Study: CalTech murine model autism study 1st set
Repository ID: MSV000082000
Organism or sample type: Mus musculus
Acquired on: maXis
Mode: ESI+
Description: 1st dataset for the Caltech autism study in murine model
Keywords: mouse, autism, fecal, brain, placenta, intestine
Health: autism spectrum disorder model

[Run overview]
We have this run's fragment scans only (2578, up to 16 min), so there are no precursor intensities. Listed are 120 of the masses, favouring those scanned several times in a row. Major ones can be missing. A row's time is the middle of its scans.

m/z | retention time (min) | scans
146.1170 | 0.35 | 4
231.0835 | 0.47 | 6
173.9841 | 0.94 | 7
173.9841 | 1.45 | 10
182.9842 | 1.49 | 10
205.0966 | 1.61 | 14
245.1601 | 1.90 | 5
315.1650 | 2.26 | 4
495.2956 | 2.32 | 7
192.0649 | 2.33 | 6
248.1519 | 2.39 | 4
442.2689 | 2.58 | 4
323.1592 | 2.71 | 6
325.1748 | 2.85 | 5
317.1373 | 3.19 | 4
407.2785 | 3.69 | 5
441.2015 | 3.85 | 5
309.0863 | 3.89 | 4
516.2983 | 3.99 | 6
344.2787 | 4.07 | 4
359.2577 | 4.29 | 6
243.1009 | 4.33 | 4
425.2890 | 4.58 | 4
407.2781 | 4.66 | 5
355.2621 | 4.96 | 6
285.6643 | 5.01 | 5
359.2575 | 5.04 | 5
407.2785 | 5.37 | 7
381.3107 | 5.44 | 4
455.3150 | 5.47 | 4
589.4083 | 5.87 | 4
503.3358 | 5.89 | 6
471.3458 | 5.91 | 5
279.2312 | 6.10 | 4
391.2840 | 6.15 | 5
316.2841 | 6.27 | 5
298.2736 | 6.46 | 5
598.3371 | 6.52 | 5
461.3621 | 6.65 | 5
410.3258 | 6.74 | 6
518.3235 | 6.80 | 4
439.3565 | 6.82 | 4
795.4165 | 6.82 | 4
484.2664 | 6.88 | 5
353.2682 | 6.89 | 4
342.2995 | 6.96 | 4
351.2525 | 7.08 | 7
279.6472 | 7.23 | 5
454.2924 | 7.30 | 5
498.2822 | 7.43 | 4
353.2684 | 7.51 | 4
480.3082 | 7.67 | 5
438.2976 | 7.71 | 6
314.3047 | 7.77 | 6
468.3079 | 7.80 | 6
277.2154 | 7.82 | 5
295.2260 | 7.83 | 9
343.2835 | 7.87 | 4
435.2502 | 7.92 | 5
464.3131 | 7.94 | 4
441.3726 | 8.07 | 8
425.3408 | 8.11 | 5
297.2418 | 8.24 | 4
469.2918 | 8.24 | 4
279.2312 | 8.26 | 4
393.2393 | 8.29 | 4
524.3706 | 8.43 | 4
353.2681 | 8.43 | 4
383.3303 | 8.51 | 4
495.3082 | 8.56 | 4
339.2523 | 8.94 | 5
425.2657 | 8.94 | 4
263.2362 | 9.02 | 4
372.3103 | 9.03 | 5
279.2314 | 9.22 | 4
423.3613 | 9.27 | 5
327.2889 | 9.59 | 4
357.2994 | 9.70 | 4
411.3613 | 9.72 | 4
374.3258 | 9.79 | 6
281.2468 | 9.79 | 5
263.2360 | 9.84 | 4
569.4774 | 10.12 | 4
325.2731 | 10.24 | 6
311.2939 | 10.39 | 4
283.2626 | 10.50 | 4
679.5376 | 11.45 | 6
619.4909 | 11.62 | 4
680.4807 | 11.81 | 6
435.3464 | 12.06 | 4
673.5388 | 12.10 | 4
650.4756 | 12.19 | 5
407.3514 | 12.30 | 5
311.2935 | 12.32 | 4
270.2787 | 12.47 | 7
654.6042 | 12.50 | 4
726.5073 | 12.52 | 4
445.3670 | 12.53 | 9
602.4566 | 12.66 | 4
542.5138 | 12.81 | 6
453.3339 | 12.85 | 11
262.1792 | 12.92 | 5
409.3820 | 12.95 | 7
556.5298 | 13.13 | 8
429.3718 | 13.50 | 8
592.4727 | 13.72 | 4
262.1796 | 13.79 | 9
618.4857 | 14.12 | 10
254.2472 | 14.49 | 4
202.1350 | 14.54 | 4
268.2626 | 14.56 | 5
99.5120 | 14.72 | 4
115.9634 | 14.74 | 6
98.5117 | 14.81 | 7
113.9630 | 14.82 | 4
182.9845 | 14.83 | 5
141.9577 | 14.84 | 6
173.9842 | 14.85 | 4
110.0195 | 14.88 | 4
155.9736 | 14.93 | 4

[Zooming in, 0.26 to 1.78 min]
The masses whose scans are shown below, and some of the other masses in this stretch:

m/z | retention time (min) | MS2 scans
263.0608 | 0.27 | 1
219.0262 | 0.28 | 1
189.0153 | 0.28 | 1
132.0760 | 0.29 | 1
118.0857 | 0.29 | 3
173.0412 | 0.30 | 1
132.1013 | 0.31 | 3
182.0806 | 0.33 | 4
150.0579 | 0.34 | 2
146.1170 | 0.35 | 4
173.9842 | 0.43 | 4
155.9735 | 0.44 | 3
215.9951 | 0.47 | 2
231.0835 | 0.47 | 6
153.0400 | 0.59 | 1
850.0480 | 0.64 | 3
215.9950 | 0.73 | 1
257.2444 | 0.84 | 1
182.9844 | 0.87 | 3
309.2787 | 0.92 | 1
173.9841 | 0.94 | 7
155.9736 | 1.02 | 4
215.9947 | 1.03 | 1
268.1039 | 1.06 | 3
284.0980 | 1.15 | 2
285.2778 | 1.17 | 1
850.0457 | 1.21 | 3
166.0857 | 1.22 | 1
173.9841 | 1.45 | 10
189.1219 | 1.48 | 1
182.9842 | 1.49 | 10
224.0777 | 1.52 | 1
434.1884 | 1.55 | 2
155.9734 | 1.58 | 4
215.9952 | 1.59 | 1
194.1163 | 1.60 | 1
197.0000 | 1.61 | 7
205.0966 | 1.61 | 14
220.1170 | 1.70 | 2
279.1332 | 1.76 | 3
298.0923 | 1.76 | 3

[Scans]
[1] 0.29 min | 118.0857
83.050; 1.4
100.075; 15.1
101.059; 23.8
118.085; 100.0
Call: Ion formula C5H12NO2+; adduct and structure open.
Peak assignments: m/z 100.075 C5H10NO+ (H2O lost); m/z 101.059 C5H9O2+ (NH3 lost); m/z 118.085 precursor

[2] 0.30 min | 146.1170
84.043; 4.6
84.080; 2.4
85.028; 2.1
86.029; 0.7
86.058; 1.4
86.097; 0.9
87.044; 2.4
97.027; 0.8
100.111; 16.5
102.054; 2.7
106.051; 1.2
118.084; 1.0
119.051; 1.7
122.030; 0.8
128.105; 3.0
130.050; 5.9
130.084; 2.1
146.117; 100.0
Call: Ion formula C7H16NO2+; adduct and structure open. Likely class: Carboxylic acids and derivatives. A better scan would help confirm this.
Peak assignments: m/z 84.080 C5H10N+ (C2H6O2 lost); m/z 86.097 C5H12N+ (C2H4O2 lost); m/z 87.044 C4H7O2+ (C3H9N lost); m/z 100.111 C6H14N+ (CH2O2 lost); m/z 102.054 C4H8NO2+ (C3H8 lost); m/z 146.117 precursor

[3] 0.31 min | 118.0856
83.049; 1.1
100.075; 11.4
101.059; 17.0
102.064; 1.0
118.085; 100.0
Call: Ion formula C5H12NO2+; adduct and structure open.
Peak assignments: m/z 83.049 C5H7O+ (H2O + NH3 lost); m/z 100.075 C5H10NO+ (H2O lost); m/z 101.059 C5H9O2+ (NH3 lost); m/z 118.085 precursor

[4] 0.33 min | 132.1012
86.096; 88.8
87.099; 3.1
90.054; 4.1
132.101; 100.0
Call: Likely formula C6H13NO2 ([M+H]+, ion C6H14NO2+). Likely class: Carboxylic acids and derivatives.
Peak assignments: m/z 86.096 C5H12N+ (CH2O2 lost); m/z 90.054 C3H8NO2+ (C3H6 lost); m/z 132.101 precursor
Structure candidates for C6H13NO2 [M+H]+, most likely first: 2-(propylamino)propanoic acid, CCCNC(C)C(=O)O: 0.06; Leucine, CC(C)CC(N)C(=O)O: 0.06; something else: 0.88

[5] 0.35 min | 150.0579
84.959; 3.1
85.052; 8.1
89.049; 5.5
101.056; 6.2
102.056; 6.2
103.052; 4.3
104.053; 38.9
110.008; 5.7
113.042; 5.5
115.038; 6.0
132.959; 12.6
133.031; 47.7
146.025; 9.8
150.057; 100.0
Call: Likely formula C5H11NO2S ([M+H]+, ion C5H12NO2S+). Likely class: Carboxylic acids and derivatives.
Peak assignments: m/z 104.053 C4H10NS+ (CH2O2 lost); m/z 133.031 C5H9O2S+ (NH3 lost); m/z 150.057 precursor
Structure candidates for C5H11NO2S [M+H]+, most likely first: Methionine, CSCCC(N)C(=O)O: 0.39; something else: 0.61

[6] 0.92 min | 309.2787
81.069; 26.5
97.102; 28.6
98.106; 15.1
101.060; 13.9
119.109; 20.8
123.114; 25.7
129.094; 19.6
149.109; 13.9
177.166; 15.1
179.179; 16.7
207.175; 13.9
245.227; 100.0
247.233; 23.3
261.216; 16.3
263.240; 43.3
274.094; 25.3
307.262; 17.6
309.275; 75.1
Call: By mass alone: 101.060 C5H9O2+.

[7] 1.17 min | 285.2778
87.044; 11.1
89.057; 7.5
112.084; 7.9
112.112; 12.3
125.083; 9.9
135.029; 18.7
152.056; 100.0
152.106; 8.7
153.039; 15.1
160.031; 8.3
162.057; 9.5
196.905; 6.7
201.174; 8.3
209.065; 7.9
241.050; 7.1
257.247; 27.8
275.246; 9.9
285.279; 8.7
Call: Best ion formula, uncertain: C18H37O2+. Much of the strong signal is not assigned to this ion.

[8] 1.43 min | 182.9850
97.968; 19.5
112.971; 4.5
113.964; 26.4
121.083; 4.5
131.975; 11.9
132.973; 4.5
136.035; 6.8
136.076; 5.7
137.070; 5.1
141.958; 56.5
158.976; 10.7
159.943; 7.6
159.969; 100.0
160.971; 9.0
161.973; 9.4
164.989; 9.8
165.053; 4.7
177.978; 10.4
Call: Likely inorganic or metal-containing ion.

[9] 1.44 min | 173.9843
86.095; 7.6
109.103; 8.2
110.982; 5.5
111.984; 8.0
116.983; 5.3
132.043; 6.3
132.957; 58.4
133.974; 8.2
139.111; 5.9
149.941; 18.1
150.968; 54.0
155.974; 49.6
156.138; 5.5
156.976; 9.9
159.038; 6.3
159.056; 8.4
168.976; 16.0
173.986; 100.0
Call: Likely inorganic or metal-containing ion.

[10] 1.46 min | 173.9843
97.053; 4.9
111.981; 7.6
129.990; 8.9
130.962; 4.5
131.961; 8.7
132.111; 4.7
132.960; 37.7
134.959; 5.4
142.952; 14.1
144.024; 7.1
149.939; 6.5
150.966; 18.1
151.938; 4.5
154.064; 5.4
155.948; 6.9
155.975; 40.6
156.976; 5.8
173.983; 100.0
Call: Likely inorganic or metal-containing ion.

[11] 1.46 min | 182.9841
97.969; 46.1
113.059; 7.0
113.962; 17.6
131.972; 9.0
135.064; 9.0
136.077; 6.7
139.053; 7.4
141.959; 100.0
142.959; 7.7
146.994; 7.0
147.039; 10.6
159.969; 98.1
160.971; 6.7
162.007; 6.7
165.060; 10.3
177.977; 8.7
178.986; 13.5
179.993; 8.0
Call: Likely inorganic or metal-containing ion.

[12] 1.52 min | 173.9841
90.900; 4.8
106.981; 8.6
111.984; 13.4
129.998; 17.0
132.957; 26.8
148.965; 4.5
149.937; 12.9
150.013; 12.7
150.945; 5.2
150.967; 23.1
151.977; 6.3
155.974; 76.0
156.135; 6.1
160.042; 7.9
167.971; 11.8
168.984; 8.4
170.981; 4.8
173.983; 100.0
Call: Likely inorganic or metal-containing ion.

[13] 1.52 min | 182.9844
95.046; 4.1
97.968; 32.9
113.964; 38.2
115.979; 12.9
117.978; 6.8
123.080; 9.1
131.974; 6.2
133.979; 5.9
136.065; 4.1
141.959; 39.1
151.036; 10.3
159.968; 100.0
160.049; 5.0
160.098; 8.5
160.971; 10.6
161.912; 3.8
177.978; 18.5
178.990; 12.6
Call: Likely inorganic or metal-containing ion.

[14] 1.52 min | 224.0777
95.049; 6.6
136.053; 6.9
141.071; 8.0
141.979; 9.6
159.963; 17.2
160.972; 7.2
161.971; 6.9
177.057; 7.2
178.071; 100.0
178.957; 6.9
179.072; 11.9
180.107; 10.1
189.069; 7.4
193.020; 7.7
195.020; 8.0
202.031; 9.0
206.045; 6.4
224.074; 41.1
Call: Best ion formula, uncertain: C8H10N5O3+. This spectrum alone may not be enough to confirm it.
Peak assignments: m/z 178.071 C7H8N5O+ (CH2O2 lost)
Structure candidates for C8H9N5O3 [M+H]+, most likely first: 2-[(6-oxo-1,7-dihydropurin-2-yl)amino]propanoic acid, CC(Nc1nc2nc[nH]c2c(=O)[nH]1)C(=O)O: 0.29; something else: 0.71

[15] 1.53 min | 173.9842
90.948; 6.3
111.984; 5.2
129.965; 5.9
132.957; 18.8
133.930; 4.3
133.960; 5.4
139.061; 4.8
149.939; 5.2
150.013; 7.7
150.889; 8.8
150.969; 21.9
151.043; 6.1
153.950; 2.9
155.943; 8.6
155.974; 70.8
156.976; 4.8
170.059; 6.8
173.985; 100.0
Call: Likely inorganic or metal-containing ion.

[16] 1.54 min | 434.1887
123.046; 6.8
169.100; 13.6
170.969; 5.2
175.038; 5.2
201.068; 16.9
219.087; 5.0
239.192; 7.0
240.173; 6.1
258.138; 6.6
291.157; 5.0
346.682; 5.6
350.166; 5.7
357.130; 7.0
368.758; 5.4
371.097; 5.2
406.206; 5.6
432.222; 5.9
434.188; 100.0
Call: By mass alone: 169.100 C13H13+.

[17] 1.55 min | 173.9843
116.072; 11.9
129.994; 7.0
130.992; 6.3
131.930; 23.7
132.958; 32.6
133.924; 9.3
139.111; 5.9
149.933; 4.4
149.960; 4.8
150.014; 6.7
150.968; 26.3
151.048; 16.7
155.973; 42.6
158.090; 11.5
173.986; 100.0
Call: Best ion formula, uncertain: C5H4NO4S+. A better scan would help confirm this.

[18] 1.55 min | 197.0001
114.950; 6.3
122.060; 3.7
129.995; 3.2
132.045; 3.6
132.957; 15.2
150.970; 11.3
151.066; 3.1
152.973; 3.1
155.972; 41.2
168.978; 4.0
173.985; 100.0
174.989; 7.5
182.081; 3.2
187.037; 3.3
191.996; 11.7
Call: Likely inorganic or metal-containing ion.

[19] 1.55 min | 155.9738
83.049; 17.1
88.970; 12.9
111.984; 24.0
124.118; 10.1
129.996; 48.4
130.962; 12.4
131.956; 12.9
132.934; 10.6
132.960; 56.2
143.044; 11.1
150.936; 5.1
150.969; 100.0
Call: Likely inorganic or metal-containing ion.

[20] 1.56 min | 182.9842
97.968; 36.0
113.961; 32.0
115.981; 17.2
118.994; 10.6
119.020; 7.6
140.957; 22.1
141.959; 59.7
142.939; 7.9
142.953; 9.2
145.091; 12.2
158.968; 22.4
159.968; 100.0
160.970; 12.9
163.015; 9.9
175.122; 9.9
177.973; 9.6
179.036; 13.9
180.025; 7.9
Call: Likely inorganic or metal-containing ion.

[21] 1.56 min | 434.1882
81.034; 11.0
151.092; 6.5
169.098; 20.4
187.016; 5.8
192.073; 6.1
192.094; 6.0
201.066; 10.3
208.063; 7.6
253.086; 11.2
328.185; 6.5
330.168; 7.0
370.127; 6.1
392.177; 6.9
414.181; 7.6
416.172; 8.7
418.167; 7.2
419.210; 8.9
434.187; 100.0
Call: Precursor loses HF to 414.181, C2H2O to 392.177.

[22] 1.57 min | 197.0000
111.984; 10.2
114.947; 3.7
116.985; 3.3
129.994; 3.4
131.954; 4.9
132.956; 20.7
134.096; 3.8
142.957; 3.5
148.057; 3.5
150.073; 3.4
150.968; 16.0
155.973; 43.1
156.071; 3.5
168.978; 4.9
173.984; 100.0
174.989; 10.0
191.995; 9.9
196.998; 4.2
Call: Likely inorganic or metal-containing ion.

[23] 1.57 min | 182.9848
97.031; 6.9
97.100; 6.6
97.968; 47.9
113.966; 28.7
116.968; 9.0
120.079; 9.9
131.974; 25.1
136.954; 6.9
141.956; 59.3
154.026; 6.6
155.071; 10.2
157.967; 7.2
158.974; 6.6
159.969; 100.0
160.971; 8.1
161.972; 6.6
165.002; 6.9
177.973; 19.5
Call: Likely inorganic or metal-containing ion.

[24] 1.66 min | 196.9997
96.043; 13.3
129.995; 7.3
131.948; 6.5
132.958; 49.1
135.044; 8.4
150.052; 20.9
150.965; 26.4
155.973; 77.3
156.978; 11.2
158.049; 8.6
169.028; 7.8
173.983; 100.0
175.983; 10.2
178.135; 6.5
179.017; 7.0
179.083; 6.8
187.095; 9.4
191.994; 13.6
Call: Likely inorganic or metal-containing ion.

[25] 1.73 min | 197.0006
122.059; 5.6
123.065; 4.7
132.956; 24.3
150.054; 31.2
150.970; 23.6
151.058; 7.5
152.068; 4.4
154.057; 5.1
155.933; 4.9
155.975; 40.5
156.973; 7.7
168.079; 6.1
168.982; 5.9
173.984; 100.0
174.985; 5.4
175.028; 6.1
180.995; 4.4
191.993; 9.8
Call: Likely inorganic or metal-containing ion.

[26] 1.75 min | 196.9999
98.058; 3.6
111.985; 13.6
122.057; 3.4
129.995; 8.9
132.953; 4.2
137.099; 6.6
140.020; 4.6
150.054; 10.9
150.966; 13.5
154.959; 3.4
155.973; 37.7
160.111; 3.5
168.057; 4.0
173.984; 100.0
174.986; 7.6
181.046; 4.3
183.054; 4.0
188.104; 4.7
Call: Likely inorganic or metal-containing ion.

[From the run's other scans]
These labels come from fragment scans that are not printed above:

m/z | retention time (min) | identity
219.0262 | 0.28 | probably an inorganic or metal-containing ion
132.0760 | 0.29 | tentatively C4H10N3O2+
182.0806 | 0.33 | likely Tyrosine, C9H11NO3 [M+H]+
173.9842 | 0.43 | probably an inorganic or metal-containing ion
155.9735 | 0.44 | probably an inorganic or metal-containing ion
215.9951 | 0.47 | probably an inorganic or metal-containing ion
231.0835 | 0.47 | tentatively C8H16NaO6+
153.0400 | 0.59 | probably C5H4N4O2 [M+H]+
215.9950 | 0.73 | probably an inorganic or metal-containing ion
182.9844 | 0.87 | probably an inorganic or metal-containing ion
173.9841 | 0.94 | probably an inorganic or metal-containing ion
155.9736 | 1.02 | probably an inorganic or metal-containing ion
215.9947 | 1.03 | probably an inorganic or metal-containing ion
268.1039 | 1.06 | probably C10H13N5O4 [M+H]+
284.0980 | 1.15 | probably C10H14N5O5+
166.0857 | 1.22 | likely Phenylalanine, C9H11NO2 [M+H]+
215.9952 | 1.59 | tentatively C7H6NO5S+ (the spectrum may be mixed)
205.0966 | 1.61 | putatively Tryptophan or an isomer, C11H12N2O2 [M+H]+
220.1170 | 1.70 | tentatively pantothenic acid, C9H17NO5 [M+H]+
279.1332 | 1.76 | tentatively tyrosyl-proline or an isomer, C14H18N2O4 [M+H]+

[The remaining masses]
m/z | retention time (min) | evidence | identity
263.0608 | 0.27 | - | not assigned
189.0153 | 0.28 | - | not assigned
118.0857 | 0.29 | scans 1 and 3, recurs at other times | C5H12NO2+ (perhaps background, or a peak's tail)
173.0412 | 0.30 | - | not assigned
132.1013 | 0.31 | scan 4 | probably C6H13NO2 [M+H]+
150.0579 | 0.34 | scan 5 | probably C5H11NO2S [M+H]+
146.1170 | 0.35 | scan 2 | probably C7H16NO2+
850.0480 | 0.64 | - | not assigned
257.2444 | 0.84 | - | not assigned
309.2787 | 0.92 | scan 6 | not assigned
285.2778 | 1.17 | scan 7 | tentatively C18H37O2+ (the spectrum may be mixed)
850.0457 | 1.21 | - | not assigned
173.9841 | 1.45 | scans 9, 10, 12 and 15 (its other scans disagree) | probably an inorganic or metal-containing ion
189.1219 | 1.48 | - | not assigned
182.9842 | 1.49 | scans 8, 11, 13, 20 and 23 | probably an inorganic or metal-containing ion
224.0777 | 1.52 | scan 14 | tentatively C8H10N5O3+
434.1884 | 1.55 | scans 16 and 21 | not assigned
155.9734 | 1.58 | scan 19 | probably an inorganic or metal-containing ion
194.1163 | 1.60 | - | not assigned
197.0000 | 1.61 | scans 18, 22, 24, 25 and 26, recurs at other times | probably an inorganic or metal-containing ion (perhaps background, or a peak's tail)
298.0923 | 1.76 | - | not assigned